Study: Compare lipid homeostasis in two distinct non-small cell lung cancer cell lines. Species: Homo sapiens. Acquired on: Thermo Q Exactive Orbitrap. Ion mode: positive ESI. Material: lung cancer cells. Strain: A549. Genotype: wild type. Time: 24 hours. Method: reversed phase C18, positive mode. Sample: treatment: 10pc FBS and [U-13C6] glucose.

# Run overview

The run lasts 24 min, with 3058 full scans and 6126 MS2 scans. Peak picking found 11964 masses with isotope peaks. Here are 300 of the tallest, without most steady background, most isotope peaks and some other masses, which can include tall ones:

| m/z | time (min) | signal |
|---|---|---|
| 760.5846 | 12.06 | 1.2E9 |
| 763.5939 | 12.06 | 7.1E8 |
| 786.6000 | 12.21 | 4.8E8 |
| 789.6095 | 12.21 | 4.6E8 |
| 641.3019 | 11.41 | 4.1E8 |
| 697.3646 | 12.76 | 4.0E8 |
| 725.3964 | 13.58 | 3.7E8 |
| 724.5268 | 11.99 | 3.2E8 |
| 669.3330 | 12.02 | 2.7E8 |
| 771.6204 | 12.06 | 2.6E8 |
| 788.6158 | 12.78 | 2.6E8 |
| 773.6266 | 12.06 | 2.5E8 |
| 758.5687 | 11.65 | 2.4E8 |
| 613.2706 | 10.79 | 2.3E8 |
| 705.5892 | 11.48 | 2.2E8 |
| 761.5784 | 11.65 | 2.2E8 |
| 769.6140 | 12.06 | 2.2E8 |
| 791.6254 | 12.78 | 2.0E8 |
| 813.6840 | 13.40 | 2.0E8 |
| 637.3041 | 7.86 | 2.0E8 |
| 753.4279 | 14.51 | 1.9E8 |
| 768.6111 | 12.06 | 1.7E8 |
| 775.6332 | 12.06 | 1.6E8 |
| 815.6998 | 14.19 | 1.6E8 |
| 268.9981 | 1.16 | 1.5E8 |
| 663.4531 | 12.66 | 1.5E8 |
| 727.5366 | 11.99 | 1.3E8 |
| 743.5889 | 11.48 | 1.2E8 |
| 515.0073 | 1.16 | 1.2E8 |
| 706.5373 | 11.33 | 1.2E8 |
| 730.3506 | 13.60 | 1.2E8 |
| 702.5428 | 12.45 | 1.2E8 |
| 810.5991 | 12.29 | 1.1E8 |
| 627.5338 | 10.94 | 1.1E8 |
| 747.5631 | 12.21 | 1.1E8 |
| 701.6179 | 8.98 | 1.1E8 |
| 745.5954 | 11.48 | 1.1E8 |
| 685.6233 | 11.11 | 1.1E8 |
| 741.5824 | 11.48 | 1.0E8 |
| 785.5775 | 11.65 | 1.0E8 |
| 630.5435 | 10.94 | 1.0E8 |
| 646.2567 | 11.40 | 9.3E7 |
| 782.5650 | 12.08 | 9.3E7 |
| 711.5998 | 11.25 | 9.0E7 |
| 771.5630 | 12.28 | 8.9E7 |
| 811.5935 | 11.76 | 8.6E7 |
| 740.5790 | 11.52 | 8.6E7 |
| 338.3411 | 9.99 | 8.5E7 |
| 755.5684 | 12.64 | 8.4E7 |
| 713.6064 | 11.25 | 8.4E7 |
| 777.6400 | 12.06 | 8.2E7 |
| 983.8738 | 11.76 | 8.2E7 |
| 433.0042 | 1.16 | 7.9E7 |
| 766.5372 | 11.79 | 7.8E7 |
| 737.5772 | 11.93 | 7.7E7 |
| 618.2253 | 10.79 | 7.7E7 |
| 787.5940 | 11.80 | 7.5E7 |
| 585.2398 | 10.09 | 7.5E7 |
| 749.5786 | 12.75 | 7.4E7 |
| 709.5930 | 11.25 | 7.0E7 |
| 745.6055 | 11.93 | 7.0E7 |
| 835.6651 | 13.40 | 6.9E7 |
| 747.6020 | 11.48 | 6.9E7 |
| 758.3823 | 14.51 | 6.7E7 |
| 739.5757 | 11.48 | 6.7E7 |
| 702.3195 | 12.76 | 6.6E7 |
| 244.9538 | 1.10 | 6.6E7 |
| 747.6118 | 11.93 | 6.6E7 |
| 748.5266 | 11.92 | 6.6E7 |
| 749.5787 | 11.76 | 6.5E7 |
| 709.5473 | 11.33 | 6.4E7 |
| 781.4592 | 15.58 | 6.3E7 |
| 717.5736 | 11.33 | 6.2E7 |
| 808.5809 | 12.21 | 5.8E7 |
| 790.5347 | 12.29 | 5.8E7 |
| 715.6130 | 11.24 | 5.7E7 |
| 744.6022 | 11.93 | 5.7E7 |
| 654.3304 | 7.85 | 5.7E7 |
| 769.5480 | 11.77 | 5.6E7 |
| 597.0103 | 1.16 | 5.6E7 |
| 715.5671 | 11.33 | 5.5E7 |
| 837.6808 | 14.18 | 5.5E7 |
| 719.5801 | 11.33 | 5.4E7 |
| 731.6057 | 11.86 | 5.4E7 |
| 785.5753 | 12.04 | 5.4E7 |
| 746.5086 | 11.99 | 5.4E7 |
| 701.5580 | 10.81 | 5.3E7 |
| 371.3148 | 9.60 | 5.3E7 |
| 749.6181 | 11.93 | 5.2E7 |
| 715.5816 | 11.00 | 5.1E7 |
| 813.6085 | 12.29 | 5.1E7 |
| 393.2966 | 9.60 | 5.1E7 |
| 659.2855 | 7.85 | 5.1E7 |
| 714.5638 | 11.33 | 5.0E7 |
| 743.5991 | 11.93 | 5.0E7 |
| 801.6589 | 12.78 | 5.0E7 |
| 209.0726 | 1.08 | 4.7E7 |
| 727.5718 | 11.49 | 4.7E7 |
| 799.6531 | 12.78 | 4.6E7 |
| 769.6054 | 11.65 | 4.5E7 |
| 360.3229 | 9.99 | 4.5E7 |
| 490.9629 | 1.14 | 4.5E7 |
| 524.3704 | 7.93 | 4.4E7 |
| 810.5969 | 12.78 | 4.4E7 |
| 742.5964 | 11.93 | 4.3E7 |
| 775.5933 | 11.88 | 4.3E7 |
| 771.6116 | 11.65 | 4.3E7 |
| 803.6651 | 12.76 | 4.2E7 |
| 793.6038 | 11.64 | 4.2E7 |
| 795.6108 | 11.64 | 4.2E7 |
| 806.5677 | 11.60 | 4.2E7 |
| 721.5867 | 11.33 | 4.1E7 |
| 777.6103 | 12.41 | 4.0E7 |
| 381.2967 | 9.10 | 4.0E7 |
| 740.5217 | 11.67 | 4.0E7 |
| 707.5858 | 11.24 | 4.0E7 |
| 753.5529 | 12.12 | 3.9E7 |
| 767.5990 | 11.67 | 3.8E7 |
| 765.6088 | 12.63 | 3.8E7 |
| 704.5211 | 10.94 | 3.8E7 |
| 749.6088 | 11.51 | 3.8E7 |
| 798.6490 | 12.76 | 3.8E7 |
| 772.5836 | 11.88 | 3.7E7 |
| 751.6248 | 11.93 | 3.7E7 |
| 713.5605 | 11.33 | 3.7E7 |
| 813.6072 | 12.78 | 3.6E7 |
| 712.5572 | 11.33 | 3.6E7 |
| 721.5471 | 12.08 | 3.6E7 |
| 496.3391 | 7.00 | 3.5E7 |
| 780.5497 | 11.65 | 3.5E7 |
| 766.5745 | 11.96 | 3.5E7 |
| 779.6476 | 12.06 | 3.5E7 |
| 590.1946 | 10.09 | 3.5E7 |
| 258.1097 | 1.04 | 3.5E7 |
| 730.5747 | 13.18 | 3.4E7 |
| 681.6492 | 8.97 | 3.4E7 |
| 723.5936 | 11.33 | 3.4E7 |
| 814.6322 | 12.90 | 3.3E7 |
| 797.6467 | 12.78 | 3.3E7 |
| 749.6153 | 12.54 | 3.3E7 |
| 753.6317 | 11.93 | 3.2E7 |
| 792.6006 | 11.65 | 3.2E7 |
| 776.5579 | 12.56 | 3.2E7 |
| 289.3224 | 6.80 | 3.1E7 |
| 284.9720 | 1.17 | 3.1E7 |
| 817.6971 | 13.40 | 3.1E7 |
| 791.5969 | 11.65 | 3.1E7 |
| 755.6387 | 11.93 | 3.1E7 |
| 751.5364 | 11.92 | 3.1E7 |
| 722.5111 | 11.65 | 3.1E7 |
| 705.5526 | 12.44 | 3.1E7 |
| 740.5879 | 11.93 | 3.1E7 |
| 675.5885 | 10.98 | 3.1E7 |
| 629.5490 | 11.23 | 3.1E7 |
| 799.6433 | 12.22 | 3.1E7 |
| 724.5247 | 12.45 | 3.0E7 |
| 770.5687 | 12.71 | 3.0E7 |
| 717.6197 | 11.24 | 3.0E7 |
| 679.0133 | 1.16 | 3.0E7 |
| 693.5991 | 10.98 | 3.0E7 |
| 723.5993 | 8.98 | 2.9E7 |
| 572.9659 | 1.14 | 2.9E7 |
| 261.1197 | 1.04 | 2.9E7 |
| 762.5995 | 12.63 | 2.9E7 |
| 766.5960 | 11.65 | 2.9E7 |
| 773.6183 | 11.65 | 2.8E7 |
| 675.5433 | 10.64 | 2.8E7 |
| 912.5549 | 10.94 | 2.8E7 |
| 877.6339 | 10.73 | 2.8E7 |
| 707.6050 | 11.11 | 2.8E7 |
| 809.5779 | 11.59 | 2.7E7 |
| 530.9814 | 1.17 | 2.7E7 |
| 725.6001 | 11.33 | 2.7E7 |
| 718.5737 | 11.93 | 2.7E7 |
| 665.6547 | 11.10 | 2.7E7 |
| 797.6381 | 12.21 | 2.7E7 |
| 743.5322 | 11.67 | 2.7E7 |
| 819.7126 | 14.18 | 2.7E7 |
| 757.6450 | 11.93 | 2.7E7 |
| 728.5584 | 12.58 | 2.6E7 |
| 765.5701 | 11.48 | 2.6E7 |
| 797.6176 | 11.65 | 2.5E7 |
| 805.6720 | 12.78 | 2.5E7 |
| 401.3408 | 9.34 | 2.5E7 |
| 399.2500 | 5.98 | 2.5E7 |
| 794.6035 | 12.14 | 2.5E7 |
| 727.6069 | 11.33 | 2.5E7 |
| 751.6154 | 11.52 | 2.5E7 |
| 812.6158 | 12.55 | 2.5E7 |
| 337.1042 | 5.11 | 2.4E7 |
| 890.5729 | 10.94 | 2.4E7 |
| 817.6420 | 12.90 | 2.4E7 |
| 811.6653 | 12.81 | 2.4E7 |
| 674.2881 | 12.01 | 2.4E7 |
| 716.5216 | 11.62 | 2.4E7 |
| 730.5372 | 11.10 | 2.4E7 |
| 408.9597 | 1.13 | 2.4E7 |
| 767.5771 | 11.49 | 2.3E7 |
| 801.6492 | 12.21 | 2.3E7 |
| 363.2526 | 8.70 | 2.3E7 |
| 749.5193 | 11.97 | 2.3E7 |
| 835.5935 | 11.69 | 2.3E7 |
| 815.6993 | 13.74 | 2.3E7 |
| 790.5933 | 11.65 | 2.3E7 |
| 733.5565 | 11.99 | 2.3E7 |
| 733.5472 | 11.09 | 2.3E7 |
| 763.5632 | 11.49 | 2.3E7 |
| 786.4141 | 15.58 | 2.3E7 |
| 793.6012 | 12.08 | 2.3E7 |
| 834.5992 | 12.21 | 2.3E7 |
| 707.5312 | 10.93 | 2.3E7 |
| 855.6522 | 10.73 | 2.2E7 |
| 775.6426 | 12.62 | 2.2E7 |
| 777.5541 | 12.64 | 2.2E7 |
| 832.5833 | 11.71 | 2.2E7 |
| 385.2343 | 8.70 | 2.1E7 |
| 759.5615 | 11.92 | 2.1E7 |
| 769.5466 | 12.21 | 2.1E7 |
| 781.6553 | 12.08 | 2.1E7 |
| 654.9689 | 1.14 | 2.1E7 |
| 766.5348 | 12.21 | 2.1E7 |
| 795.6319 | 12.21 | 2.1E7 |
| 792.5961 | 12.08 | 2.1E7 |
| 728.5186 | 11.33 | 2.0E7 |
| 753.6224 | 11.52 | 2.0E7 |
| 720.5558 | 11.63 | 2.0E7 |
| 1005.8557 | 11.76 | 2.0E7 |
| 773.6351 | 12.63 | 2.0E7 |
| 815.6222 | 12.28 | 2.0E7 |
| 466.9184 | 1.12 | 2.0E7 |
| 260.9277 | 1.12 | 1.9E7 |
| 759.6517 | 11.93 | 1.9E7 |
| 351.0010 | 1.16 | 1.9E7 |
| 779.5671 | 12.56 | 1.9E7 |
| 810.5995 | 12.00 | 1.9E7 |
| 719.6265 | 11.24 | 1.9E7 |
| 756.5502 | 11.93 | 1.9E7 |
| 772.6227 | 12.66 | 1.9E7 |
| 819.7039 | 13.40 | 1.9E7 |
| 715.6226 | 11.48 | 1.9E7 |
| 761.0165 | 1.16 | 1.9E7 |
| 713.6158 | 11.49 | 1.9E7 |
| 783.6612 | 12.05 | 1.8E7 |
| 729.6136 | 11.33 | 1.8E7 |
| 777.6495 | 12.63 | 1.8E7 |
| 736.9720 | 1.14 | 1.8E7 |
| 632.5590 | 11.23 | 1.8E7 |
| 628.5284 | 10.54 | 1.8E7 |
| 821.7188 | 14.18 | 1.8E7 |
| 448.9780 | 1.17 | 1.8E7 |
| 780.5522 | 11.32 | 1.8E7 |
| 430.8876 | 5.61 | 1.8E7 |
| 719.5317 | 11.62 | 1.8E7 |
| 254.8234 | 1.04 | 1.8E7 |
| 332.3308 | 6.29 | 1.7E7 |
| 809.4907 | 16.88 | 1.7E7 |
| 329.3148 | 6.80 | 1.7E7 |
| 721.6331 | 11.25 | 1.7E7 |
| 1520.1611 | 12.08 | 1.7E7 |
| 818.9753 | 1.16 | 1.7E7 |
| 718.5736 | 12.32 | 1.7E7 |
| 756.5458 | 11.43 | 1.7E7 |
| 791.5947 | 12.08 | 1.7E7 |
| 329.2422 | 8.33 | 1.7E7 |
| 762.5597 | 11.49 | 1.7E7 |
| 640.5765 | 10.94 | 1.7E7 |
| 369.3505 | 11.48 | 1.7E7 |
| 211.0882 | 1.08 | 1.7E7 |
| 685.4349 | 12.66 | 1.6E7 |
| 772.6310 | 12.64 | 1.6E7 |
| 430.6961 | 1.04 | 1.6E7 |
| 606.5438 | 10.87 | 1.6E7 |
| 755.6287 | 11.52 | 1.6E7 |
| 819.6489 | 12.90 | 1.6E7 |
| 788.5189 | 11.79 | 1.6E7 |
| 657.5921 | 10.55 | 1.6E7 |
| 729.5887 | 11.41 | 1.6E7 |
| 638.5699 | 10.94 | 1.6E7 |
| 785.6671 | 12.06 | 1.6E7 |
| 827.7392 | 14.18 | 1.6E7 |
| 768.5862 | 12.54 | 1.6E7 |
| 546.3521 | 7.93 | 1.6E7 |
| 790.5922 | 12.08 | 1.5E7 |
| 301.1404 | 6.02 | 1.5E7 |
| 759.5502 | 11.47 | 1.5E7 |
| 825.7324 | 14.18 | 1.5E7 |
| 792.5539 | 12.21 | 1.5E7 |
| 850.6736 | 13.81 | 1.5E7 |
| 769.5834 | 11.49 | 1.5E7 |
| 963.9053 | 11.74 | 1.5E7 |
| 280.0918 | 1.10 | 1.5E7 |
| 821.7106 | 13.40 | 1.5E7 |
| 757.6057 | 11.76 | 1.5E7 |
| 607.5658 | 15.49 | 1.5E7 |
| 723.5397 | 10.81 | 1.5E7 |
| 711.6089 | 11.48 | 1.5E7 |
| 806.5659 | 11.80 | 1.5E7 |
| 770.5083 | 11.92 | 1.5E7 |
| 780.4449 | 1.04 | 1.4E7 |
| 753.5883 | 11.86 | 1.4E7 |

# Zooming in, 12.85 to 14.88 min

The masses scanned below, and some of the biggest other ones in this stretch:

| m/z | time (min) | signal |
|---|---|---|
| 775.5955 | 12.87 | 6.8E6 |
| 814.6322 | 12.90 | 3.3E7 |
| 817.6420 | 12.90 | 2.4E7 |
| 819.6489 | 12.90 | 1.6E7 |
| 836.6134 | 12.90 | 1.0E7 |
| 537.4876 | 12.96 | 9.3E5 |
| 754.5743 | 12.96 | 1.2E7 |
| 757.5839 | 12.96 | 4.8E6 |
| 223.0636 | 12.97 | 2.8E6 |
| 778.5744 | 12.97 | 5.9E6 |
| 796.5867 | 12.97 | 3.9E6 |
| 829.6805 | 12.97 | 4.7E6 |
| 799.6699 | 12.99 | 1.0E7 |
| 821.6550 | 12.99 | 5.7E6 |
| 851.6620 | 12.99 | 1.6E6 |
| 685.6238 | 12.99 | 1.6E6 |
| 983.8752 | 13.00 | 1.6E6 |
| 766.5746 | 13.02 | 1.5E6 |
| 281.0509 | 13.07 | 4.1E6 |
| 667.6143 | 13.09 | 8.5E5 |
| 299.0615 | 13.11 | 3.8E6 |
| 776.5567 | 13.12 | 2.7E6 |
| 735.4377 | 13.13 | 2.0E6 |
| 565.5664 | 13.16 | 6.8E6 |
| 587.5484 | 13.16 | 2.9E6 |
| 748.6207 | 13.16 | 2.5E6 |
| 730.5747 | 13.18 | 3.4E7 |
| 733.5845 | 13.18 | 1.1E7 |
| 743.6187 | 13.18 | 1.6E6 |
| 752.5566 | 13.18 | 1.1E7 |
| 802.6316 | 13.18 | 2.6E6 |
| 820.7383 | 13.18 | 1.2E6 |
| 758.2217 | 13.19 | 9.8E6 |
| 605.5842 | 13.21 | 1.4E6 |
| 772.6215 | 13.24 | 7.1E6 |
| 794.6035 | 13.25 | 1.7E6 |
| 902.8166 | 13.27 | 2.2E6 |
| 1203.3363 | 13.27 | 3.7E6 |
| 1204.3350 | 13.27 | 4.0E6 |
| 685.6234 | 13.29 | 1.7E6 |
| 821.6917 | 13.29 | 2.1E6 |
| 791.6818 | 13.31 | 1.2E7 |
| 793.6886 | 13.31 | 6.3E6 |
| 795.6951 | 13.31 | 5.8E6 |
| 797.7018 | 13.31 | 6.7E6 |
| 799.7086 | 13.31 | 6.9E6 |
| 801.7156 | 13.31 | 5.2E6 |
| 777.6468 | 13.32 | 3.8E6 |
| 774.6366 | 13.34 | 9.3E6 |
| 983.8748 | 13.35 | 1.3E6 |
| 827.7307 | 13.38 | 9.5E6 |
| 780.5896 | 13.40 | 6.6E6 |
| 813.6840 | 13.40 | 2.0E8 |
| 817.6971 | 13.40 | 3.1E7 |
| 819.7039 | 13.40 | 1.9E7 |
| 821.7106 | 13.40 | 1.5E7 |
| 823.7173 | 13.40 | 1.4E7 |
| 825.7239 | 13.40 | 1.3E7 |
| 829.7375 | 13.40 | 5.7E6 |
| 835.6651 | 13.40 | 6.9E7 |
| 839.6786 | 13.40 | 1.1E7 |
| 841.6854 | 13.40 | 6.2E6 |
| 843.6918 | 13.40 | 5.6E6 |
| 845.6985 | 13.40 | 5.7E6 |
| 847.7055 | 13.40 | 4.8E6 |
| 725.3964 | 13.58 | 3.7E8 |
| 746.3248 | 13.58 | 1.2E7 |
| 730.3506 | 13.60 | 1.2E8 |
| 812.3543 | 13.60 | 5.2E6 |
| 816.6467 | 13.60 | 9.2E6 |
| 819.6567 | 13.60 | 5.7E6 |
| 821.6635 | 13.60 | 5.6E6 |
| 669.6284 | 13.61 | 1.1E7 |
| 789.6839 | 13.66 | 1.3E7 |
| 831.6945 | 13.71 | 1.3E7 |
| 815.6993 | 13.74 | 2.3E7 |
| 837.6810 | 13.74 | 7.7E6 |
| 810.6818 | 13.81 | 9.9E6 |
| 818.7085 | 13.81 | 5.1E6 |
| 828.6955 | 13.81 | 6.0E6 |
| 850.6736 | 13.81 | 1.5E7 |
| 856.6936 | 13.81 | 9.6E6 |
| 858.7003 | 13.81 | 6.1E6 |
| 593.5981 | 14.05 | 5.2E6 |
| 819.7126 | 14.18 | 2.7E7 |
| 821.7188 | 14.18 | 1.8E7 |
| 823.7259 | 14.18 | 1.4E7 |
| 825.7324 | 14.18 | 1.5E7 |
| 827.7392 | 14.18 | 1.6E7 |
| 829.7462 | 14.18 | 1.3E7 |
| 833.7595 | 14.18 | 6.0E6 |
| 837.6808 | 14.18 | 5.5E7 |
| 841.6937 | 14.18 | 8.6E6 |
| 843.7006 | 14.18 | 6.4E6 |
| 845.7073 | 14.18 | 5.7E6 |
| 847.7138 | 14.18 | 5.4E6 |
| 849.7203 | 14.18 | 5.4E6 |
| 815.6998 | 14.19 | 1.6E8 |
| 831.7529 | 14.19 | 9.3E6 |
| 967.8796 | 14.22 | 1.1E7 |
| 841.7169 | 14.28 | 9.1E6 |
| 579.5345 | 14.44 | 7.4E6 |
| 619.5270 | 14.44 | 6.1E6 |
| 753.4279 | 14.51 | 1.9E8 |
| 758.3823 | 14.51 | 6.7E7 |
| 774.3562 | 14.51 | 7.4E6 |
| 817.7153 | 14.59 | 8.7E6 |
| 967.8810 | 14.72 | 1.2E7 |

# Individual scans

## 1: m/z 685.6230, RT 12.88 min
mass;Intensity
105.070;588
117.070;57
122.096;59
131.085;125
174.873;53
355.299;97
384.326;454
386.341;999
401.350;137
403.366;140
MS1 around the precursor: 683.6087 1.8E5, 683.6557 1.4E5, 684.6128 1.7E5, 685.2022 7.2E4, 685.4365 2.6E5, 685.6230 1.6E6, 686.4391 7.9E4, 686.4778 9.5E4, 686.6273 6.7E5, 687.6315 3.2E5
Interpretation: Tentative composition C44H81N2O3+.
Candidates for C44H80N2O3 [M+H]+, with the chance of each:
- CCCCCCCCCCCCCCCCCC(=O)NCc1cccc(CNC(=O)CCCCCCCCCCC(O)CCCCCC)c1 (0.15)
- CCCCCCCCCCCCCCCCCC(=O)NCc1ccc(CNC(=O)CCCCCCCCCCC(O)CCCCCC)cc1 (in silico) (0.04)
- not listed (0.81)
Peaks:
- 403.366 C26H47N2O+
- 386.341 C26H44NO+
- 384.326 C26H42NO+
- 355.299 C25H39O+
- 131.085 C10H11+
- 122.096 C8H12N+
- 117.070 C9H9+
- 105.070 C8H9+

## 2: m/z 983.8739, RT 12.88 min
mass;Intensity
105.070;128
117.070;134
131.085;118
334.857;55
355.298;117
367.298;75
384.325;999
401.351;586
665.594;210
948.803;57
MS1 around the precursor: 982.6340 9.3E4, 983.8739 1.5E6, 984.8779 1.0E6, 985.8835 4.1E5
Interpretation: Fragments with one fitting formula: 131.085 C10H11+, 117.070 C9H9+, 105.070 C8H9+.

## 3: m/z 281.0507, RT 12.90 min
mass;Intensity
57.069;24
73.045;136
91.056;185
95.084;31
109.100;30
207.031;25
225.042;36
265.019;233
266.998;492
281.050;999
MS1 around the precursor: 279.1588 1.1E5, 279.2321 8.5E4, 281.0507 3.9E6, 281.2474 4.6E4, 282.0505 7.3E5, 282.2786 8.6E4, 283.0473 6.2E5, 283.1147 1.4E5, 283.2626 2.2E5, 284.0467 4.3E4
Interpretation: Likely siloxane background ion.

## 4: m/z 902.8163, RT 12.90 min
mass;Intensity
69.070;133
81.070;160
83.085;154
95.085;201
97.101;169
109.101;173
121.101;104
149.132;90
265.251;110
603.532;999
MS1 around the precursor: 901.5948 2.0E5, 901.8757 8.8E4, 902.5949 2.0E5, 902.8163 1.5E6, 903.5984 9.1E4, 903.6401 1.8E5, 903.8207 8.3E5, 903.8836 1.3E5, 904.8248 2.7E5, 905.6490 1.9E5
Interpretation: triacylglycerol; TG 54:3; C57H104O6; [M+NH4]+. Only the total of carbons and double bonds is known.
Peaks:
- 603.532 C39H71O4+
- 265.251 C18H33O+
- 149.132 C11H17+
- 121.101 C9H13+
- 109.101 C8H13+
- 97.101 C7H13+
- 95.085 C7H11+
- 83.085 C6H11+
- 81.070 C6H9+
- 69.070 C5H9+

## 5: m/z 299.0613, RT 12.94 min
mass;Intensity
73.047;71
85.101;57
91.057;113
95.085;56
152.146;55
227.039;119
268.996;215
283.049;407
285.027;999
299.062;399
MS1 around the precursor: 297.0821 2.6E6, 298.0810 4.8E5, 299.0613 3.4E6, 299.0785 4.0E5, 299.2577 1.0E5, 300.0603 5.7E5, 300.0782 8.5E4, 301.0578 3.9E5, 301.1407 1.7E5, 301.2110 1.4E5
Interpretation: Fragments with one fitting formula: 95.085 C7H11+, 85.101 C6H13+.

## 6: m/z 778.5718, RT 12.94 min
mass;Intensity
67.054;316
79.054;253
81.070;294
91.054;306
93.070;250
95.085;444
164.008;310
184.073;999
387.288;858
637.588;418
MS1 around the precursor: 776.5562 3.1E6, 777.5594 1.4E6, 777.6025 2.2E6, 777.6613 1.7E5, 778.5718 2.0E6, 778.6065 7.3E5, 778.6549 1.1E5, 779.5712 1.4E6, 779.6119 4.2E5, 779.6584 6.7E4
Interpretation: Tentative composition C45H81NO7P+. Likely class: Glycerophospholipids.
Peaks:
- 387.288 C25H39O3+
- 184.073 C5H15NO4P+
- 95.085 C7H11+
- 93.070 C7H9+
- 91.054 C7H7+
- 81.070 C6H9+
- 79.054 C6H7+
- 67.054 C5H7+

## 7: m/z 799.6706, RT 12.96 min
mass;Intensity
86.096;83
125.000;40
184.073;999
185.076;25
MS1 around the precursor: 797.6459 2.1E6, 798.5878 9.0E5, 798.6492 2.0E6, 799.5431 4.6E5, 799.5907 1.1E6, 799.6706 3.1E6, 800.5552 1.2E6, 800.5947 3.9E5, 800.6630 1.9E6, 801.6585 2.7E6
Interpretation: sphingomyelin; SM 41:2;O2; C46H91N2O6P; [M+H]+.
Peaks:
- 184.073 C5H15NO4P+
- 125.000 C2H6O4P+
- 86.096 C5H12N+

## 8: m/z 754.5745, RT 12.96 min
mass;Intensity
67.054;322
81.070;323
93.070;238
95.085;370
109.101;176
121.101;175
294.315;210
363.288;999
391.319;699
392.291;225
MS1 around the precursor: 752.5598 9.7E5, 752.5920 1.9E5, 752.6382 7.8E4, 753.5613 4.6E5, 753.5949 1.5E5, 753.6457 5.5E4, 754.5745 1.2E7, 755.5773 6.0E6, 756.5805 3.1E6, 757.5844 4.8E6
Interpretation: The ion is C43H81NO7P+. Likely class: Glycerophospholipids.
Peaks:
- 392.291 C20H43NO4P+
- 391.319 C25H43O3+
- 363.288 C23H39O3+
- 294.315 C20H40N+
- 121.101 C9H13+
- 109.101 C8H13+
- 95.085 C7H11+
- 93.070 C7H9+
- 81.070 C6H9+
- 67.054 C5H7+

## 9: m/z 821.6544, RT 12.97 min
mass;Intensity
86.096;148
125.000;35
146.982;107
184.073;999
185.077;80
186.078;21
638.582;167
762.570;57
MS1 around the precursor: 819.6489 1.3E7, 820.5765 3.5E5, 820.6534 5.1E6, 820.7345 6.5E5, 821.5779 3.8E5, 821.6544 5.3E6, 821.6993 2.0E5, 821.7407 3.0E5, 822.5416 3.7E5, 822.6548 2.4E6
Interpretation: Elutes with scan 7, and the two masses fit one molecule, C46H91N2O6P, as [M+H]+ there and [M+Na]+ here. So this ion is probably C46H91N2NaO6P+.
Peaks:
- 638.582 C41H77NNaO2+
- 146.982 C2H5NaO4P+
- 86.096 C5H12N+

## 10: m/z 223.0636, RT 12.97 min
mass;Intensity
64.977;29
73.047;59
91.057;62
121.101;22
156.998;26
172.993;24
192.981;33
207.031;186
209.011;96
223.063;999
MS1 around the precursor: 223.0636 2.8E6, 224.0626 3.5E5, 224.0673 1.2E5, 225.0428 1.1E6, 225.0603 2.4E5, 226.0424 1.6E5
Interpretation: Likely siloxane background ion.

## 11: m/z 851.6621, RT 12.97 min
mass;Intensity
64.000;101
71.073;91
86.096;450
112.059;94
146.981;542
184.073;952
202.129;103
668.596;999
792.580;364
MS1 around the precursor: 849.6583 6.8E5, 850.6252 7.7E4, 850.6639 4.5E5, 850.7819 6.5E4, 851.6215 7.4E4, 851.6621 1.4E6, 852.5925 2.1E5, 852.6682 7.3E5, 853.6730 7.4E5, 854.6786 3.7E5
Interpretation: Tentative composition C47H93N2NaO7P+.
Peaks:
- 146.981 C2H5NaO4P+
- 86.096 C5H12N+

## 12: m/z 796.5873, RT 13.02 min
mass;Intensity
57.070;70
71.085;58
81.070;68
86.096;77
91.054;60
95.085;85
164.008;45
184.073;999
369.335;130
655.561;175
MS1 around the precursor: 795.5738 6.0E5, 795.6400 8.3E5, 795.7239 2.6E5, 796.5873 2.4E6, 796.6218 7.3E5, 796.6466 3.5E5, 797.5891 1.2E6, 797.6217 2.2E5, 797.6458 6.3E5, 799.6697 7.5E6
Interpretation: The ion is C45H83NO8P+. Likely class: Glycerophospholipids.
Peaks:
- 369.335 C23H45O3+
- 184.073 C5H15NO4P+
- 95.085 C7H11+
- 91.054 C7H7+
- 86.096 C5H12N+
- 81.070 C6H9+
- 71.085 C5H11+
- 57.070 C4H9+

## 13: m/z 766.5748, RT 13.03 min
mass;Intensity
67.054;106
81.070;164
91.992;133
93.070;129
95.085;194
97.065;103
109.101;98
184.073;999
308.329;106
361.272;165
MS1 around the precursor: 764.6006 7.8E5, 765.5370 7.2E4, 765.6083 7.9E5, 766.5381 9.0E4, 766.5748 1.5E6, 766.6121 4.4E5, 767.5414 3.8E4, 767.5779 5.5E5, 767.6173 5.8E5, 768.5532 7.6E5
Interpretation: ether phosphatidylcholine; PC O-36:5; C44H80NO7P; [M+H]+. Only the total of carbons and double bonds is known.
Peaks:
- 361.272 C23H37O3+
- 184.073 C5H15NO4P+
- 109.101 C8H13+
- 97.065 C6H9O+
- 95.085 C7H11+
- 93.070 C7H9+
- 81.070 C6H9+
- 67.054 C5H7+

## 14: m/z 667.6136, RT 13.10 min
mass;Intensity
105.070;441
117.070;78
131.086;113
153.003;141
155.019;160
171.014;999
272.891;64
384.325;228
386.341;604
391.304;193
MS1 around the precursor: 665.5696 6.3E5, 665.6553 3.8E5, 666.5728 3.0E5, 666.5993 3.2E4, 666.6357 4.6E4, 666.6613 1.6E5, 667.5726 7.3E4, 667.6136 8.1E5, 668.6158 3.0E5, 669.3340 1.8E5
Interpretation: Tentative composition C44H79N2O2+. This ion alone may not settle the call. Much of the strong signal is not assigned to this ion.

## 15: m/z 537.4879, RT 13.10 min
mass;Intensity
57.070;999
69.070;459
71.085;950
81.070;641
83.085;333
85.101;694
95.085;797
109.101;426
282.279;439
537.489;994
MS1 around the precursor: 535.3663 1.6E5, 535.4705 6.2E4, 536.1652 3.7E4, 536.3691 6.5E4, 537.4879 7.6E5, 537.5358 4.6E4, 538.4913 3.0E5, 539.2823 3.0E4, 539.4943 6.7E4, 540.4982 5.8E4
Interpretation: Tentative composition C34H65O4+.
Peaks:
- 537.489 C34H65O4+ precursor
- 109.101 C8H13+
- 95.085 C7H11+
- 85.101 C6H13+
- 83.085 C6H11+
- 81.070 C6H9+
- 71.085 C5H11+
- 69.070 C5H9+
- 57.070 C4H9+

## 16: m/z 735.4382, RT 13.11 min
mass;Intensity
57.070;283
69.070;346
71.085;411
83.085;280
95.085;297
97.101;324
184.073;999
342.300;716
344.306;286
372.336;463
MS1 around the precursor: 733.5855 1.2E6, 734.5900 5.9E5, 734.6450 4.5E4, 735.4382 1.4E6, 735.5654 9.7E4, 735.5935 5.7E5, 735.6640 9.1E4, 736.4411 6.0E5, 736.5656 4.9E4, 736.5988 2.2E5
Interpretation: Fragments with one fitting formula: 97.101 C7H13+, 95.085 C7H11+, 83.085 C6H11+, 71.085 C5H11+, 69.070 C5H9+, 57.070 C4H9+.

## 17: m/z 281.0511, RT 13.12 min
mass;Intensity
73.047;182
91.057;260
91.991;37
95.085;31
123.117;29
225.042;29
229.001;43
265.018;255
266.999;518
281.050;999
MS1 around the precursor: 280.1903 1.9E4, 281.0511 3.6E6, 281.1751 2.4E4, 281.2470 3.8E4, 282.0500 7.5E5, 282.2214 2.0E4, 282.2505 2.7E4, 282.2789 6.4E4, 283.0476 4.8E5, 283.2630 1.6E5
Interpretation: Likely siloxane background ion.

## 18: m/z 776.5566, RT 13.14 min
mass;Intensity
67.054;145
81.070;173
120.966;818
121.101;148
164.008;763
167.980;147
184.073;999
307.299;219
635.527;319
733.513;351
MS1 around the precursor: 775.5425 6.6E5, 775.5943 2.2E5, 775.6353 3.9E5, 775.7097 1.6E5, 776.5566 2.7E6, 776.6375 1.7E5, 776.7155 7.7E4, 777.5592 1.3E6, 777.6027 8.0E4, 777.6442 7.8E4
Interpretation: Tentative composition C43H80NNaO7P+.
Peaks:
- 733.513 C41H75NaO7P+ (loss of C2H5N)
- 307.299 C21H39O+
- 164.008 C2H8NNaO4P+
- 121.101 C9H13+
- 81.070 C6H9+
- 67.054 C5H7+

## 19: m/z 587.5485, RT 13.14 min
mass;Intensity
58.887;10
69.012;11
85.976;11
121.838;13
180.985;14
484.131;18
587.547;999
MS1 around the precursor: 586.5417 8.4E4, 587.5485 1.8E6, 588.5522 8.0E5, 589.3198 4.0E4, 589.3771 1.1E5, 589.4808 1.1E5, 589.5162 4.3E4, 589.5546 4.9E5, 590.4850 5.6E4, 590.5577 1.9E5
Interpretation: The ion is C36H72N2NaO2+. This ion alone may not settle the call.

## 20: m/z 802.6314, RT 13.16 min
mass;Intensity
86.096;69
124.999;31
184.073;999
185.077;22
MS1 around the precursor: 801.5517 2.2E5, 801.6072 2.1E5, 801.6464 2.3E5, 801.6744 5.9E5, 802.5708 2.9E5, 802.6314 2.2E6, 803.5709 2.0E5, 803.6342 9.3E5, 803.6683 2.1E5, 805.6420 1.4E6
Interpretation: Level 3: PC 37:1 | C45H88NO8P | [M+H]+. Only the total of carbons and double bonds is known.
Peaks:
- 184.073 C5H15NO4P+
- 86.096 C5H12N+

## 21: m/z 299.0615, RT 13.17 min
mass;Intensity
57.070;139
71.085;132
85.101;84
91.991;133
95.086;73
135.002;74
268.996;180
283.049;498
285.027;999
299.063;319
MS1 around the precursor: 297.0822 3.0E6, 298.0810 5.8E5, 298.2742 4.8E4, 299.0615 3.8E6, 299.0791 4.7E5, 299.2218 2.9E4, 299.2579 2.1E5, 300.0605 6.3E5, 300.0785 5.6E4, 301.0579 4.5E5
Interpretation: Fragments with one fitting formula: 95.086 C7H11+, 85.101 C6H13+, 71.085 C5H11+, 57.070 C4H9+.

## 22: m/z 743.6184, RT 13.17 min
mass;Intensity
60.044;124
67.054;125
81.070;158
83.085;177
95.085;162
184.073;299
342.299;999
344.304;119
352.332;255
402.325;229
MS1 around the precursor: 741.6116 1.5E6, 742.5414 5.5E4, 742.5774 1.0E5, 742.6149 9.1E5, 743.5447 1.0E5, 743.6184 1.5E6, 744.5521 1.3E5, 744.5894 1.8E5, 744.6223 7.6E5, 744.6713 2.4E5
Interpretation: Fragments with one fitting formula: 95.085 C7H11+, 83.085 C6H11+, 81.070 C6H9+, 67.054 C5H7+, 60.044 C2H6NO+.

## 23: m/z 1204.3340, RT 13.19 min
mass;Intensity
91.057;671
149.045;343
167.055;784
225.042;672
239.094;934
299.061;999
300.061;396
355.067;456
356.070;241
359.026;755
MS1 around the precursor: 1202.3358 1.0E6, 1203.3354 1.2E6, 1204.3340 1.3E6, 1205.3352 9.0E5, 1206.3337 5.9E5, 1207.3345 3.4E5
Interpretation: Likely siloxane background ion.

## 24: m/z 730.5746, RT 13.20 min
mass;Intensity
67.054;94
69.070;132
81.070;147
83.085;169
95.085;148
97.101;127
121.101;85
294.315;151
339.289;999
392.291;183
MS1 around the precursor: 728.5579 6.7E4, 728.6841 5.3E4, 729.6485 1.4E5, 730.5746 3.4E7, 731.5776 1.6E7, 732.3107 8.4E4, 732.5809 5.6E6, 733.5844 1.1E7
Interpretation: The ion is C41H81NO7P+.
Peaks:
- 392.291 C20H43NO4P+
- 339.289 C21H39O3+
- 294.315 C20H40N+
- 121.101 C9H13+
- 97.101 C7H13+
- 95.085 C7H11+
- 83.085 C6H11+
- 81.070 C6H9+
- 69.070 C5H9+
- 67.054 C5H7+

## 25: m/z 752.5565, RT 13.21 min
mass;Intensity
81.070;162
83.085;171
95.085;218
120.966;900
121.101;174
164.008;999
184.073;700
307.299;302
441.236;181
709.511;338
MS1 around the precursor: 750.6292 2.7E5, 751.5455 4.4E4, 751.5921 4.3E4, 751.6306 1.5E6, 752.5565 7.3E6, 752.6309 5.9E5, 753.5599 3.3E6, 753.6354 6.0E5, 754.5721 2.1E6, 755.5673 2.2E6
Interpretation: Tentative composition C41H80NNaO7P+. Likely class: Glycerophospholipids. This scan alone may not settle the call.
Peaks:
- 709.511 C39H75NaO7P+ (loss of C2H5N)
- 441.236 C21H39NaO6P+
- 307.299 C21H39O+
- 164.008 C2H8NNaO4P+
- 121.101 C9H13+
- 95.085 C7H11+
- 83.085 C6H11+
- 81.070 C6H9+

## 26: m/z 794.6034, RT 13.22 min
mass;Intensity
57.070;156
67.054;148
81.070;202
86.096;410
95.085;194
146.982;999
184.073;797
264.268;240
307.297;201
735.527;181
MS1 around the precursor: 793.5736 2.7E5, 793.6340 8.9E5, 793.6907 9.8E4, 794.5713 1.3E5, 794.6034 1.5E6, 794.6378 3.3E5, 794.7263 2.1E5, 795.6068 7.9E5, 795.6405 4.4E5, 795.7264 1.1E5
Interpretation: Lipid PC O-36:2 (C44H86NO7P, [M+Na]+); chains and positions are not fixed. This ion alone may not settle the call.
Peaks:
- 735.527 C41H77NaO7P+ (loss of C3H9N)
- 307.297 C19H40NaO+
- 264.268 C18H34N+
- 146.982 C2H5NaO4P+
- 95.085 C7H11+
- 86.096 C5H12N+
- 81.070 C6H9+
- 67.054 C5H7+
- 57.070 C4H9+

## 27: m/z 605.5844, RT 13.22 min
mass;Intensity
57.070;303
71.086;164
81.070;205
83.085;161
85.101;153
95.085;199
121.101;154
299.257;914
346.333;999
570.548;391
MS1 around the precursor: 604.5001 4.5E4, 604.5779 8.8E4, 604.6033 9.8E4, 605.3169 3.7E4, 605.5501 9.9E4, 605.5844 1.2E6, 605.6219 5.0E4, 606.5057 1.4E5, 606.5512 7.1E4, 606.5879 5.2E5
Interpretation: Mass differences fit H2O + NH3 to 570.548. Fragments with one fitting formula: 121.101 C9H13+, 95.085 C7H11+, 85.101 C6H13+, 83.085 C6H11+, 81.070 C6H9+, 71.086 C5H11+, 57.070 C4H9+.

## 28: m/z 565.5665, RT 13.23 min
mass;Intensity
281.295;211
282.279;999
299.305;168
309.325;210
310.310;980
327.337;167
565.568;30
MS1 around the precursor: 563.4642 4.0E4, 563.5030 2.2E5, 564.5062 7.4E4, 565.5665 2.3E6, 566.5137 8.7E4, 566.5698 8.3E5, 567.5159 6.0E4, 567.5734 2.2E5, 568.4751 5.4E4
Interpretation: [M+H]+ of C36H72N2O2; probably N-[2-(hexadecanoylamino)ethyl]octadecanamide, CCCCCCCCCCCCCCCCCC(=O)NCCNC(=O)CCCCCCCCCCCCCCC or a near isomer. Likely class: Fatty Acyls.
Peaks:
- 565.568 C36H73N2O2+ precursor
- 327.337 C20H43N2O+
- 310.310 C20H40NO+
- 309.325 C20H41N2+
- 299.305 C18H39N2O+
- 282.279 C18H36NO+
- 281.295 C18H37N2+

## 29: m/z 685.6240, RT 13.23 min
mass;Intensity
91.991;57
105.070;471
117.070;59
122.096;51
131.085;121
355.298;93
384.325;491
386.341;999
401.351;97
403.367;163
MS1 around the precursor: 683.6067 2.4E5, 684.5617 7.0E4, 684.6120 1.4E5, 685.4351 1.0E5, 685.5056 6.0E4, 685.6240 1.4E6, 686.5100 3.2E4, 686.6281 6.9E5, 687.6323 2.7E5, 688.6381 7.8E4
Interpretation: Tentative composition C44H81N2O3+.
Candidates for C44H80N2O3 [M+H]+, with the chance of each:
- CCCCCCCCCCCCCCCCCC(=O)NCc1cccc(CNC(=O)CCCCCCCCCCC(O)CCCCCC)c1 (0.15)
- CCCCCCCCCCCCCCCCCC(=O)NCc1ccc(CNC(=O)CCCCCCCCCCC(O)CCCCCC)cc1 (in silico) (0.04)
- not listed (0.81)
Peaks:
- 403.367 C26H47N2O+
- 401.351 C26H45N2O+
- 386.341 C26H44NO+
- 384.325 C26H42NO+
- 355.298 C25H39O+
- 131.085 C10H11+
- 122.096 C8H12N+
- 117.070 C9H9+
- 105.070 C8H9+

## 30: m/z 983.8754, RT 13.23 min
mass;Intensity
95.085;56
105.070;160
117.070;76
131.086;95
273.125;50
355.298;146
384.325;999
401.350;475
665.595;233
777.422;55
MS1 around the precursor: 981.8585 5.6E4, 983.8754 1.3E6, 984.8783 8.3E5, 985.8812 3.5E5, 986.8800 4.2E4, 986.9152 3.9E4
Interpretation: Fragments with one fitting formula: 131.086 C10H11+, 117.070 C9H9+, 105.070 C8H9+, 95.085 C7H11+.

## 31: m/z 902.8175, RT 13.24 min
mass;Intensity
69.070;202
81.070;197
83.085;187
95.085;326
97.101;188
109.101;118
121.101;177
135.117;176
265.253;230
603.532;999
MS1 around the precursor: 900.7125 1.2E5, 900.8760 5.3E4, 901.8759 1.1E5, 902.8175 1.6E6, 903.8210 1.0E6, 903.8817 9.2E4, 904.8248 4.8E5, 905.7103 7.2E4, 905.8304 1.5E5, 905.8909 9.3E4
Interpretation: triacylglycerol; TG 54:3; C57H104O6; [M+NH4]+. Sum composition; the individual chains are not resolved.
Peaks:
- 603.532 C39H71O4+
- 265.253 C18H33O+
- 135.117 C10H15+
- 121.101 C9H13+
- 109.101 C8H13+
- 97.101 C7H13+
- 95.085 C7H11+
- 83.085 C6H11+
- 81.070 C6H9+
- 69.070 C5H9+

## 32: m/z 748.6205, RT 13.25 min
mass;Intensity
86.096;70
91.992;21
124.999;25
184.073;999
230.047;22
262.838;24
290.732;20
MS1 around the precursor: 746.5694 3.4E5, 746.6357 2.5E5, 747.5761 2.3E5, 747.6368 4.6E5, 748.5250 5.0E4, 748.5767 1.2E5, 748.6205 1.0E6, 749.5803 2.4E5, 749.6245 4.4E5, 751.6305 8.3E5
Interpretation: ether phosphatidylcholine; PC O-34:0; C42H86NO7P; [M+H]+.
Peaks:
- 184.073 C5H15NO4P+
- 86.096 C5H12N+

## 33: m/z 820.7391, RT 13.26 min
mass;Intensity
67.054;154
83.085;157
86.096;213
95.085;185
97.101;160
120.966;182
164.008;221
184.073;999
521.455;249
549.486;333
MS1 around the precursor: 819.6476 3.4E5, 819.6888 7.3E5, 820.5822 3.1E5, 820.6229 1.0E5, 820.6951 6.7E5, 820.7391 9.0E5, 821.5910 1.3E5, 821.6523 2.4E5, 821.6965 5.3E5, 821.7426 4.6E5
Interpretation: Fragments with one fitting formula: 97.101 C7H13+, 95.085 C7H11+, 86.096 C5H12N+, 83.085 C6H11+, 67.054 C5H7+. The spectrum may be mixed.

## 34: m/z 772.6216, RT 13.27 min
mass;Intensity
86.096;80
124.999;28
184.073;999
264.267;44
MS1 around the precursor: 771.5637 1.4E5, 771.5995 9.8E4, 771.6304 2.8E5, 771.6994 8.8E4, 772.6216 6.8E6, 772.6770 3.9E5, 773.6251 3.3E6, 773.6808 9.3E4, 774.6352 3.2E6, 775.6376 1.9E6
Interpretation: Comes out with scan 26, and together they fit one molecule, C44H86NO7P, as [M+Na]+ there and [M+H]+ here. ether phosphatidylcholine; PC O-36:2; C44H86NO7P; [M+H]+.
Peaks:
- 264.267 C18H34N+
- 184.073 C5H15NO4P+
- 86.096 C5H12N+

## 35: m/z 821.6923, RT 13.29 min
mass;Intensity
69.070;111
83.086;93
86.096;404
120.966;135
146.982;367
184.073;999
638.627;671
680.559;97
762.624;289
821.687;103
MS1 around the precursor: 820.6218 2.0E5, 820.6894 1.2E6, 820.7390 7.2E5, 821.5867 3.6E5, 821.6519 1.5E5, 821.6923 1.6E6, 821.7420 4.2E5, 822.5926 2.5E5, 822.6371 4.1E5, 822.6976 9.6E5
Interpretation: Fragments with one fitting formula: 86.096 C5H12N+, 83.086 C6H11+, 69.070 C5H9+.

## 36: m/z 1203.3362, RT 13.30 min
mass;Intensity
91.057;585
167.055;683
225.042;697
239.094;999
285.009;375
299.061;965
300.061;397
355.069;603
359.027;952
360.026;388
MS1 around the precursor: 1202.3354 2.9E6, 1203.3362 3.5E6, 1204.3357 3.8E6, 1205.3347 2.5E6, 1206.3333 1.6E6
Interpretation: Likely siloxane background ion.

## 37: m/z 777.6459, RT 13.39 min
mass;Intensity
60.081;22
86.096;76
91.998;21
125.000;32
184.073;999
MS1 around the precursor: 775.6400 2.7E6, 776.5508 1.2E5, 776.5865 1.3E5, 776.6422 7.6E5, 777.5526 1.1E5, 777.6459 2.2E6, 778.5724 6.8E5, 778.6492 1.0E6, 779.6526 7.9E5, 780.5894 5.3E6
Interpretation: Probably PC O-35:1, C43H86NO7P, as [M+NH4]+.
Peaks:
- 184.073 C5H15NO4P+
- 86.096 C5H12N+

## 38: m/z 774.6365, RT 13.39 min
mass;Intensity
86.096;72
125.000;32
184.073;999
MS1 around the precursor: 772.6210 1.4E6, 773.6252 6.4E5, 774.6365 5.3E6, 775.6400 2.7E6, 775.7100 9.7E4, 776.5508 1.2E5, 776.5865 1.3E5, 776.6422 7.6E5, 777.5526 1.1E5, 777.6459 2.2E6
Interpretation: ether phosphatidylcholine; PC O-36:1; C44H88NO7P; [M+H]+.
Peaks:
- 184.073 C5H15NO4P+
- 86.096 C5H12N+

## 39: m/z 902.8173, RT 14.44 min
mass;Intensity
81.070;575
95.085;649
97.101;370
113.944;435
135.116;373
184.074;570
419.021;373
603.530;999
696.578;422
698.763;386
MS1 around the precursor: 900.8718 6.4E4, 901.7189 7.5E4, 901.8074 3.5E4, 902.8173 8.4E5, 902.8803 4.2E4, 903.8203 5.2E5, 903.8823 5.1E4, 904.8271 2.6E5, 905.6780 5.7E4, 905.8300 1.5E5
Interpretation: Formula only (level 4): ion C57H108NO6+; adduct uncertain.
Peaks:
- 135.116 C10H15+
- 97.101 C7H13+
- 95.085 C7H11+
- 81.070 C6H9+

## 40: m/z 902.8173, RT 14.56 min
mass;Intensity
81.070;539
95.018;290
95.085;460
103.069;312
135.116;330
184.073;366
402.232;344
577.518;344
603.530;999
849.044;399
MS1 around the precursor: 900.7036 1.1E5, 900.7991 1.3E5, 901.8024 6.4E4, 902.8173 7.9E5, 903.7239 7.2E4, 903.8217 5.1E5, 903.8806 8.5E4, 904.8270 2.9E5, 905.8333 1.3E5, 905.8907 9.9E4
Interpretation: Level 3: TG 54:3 | C57H104O6 | [M+NH4]+.
Peaks:
- 577.518 C37H69O4+
- 135.116 C10H15+
- 95.085 C7H11+
- 81.070 C6H9+

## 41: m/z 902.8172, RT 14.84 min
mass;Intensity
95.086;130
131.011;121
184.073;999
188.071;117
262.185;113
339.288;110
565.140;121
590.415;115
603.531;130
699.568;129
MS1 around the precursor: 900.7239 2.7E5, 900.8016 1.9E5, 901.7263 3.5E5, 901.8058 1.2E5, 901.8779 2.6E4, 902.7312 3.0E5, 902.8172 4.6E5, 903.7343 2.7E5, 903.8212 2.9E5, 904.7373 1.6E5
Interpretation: Fragments with one fitting formula: 95.086 C7H11+.

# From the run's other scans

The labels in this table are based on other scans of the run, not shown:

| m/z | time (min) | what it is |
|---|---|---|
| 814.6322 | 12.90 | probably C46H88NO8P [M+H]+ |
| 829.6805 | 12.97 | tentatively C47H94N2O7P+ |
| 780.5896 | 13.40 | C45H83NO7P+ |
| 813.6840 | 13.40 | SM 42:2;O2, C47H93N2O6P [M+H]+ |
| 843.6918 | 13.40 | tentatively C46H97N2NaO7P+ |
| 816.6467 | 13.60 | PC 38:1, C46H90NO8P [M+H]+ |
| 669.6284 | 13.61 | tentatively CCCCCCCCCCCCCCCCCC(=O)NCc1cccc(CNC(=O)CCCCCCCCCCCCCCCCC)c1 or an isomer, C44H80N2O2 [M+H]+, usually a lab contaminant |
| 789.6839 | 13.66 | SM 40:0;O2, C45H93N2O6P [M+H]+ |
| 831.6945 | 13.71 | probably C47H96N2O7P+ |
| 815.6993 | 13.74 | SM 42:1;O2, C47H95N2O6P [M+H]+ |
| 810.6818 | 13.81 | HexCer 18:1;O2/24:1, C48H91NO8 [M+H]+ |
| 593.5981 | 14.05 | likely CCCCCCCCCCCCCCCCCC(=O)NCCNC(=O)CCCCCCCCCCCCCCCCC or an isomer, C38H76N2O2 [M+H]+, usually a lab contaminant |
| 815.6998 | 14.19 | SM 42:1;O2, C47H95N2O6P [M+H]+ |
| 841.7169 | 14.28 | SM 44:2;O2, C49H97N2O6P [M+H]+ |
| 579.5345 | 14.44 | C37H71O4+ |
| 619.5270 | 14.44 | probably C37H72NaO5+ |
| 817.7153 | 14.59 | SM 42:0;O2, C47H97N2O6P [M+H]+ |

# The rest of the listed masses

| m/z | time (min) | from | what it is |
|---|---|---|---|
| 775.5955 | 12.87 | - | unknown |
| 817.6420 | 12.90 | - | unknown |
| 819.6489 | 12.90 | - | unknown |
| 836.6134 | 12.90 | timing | probably [M+Na]+ of the molecule that gives 814.6322 (C46H88NO8P) |
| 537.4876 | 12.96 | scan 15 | tentatively C34H65O4+ |
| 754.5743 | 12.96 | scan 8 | C43H81NO7P+ |
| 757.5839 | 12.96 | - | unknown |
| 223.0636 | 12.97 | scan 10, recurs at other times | probably a siloxane background ion (perhaps background, or a peak's tail) |
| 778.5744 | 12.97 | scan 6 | tentatively C45H81NO7P+ |
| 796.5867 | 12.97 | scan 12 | C45H83NO8P+ |
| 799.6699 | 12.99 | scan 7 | SM 41:2;O2, C46H91N2O6P [M+H]+ |
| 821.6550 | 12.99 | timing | probably [M+Na]+ of the molecule that gives 799.6699 (SM 41:2;O2) |
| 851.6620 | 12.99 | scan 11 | tentatively C47H93N2NaO7P+ |
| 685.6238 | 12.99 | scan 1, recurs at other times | tentatively C44H81N2O3+ (perhaps background, or a peak's tail) |
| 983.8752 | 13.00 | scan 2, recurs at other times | unknown (perhaps background, or a peak's tail) |
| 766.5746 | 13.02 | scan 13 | PC O-36:5, C44H80NO7P [M+H]+ |
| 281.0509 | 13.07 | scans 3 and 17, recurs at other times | probably a siloxane background ion (perhaps background, or a peak's tail) |
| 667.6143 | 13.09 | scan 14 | tentatively C44H79N2O2+ (the spectrum may be mixed) |
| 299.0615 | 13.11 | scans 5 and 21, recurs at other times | unknown (perhaps background, or a peak's tail) |
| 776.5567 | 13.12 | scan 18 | tentatively C43H80NNaO7P+ |
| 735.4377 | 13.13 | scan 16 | unknown |
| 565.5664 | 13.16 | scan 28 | likely N-[2-(hexadecanoylamino)ethyl]octadecanamide or an isomer, C36H72N2O2 [M+H]+, usually a lab contaminant |
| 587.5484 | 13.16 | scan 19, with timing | probably [M+Na]+ of the molecule that gives 565.5664 (likely N-[2-(hexadecanoylamino)ethyl]octadecanamide or an isomer), usually a lab contaminant |
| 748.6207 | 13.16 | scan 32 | PC O-34:0, C42H86NO7P [M+H]+ |
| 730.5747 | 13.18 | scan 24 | C41H81NO7P+ |
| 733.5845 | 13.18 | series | probably an ethoxylated polymer, in a series with steps of C2H4O |
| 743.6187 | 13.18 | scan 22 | unknown |
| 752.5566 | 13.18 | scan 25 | tentatively C41H80NNaO7P+ |
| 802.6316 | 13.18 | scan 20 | PC 37:1, C45H88NO8P [M+H]+ |
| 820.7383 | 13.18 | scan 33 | unknown |
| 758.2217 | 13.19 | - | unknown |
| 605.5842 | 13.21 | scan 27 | unknown |
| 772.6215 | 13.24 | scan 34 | PC O-36:2, C44H86NO7P [M+H]+ |
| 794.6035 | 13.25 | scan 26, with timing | probably [M+Na]+ of the molecule that gives 772.6215 (PC O-36:2) |
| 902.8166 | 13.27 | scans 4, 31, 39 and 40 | TG 54:3, C57H104O6 [M+NH4]+ |
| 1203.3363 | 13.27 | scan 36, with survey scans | probably an isotope peak of 1202.3353 |
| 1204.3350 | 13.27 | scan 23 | probably a siloxane background ion |
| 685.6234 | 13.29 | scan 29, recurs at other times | tentatively C44H81N2O3+ (perhaps background, or a peak's tail) |
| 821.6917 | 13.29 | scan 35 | unknown |
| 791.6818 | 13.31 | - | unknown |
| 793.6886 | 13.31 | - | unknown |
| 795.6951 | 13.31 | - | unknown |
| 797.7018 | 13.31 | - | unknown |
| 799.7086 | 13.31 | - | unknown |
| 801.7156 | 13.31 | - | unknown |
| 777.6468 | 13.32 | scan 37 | likely PC O-35:1, C43H86NO7P [M+NH4]+ |
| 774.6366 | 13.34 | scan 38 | PC O-36:1, C44H88NO7P [M+H]+ |
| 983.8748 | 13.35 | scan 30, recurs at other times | unknown (perhaps background, or a peak's tail) |
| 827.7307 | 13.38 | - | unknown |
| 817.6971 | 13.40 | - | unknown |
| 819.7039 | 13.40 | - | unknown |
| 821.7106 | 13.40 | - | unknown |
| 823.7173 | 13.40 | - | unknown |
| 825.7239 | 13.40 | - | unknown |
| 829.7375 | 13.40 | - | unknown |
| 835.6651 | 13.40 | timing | probably [M+Na]+ of the molecule that gives 813.6840 (SM 42:2;O2) |
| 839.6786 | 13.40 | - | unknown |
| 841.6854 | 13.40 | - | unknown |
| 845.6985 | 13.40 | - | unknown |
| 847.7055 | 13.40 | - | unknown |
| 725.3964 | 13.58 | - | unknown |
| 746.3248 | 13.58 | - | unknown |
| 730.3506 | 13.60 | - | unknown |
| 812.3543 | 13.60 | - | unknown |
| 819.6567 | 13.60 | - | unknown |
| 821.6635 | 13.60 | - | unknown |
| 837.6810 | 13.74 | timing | probably [M+Na]+ of the molecule that gives 815.6993 (SM 42:1;O2) |
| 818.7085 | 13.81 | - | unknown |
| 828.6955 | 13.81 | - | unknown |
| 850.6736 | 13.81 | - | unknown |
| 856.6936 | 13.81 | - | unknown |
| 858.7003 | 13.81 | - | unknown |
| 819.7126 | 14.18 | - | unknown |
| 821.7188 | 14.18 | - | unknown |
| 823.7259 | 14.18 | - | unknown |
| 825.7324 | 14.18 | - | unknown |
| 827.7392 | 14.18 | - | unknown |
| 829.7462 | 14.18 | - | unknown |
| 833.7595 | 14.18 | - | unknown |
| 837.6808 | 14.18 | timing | probably [M+Na]+ of the molecule that gives 815.6998 (SM 42:1;O2) |
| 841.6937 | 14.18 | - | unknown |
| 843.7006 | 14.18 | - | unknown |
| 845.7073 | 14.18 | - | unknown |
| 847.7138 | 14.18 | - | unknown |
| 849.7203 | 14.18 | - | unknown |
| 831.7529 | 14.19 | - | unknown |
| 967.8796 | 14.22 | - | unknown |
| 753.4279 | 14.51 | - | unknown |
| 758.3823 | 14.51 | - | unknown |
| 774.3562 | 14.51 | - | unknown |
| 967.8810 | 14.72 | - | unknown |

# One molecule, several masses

- At 12.90 min, 2 masses probably come from one molecule, C46H88NO8P: 814.6322 [M+H]+ and 836.6134 [M+Na]+.
- At 12.99 min, 2 masses probably come from one molecule, SM 41:2;O2 (C46H91N2O6P): 799.6699 [M+H]+ and 821.6550 [M+Na]+.
- At 13.16 min, 2 masses probably come from one molecule, likely N-[2-(hexadecanoylamino)ethyl]octadecanamide or an isomer (C36H72N2O2), usually a lab contaminant: 565.5664 [M+H]+ and 587.5484 [M+Na]+.
- At 13.24 min, 2 masses probably come from one molecule, PC O-36:2 (C44H86NO7P): 772.6215 [M+H]+ and 794.6035 [M+Na]+.
- At 13.40 min, 2 masses probably come from one molecule, SM 42:2;O2 (C47H93N2O6P): 813.6840 [M+H]+ and 835.6651 [M+Na]+.
- At 13.74 min, 2 masses probably come from one molecule, SM 42:1;O2 (C47H95N2O6P): 815.6993 [M+H]+ and 837.6810 [M+Na]+.
- At 14.19 min, 2 masses probably come from one molecule, SM 42:1;O2 (C47H95N2O6P): 815.6998 [M+H]+ and 837.6808 [M+Na]+.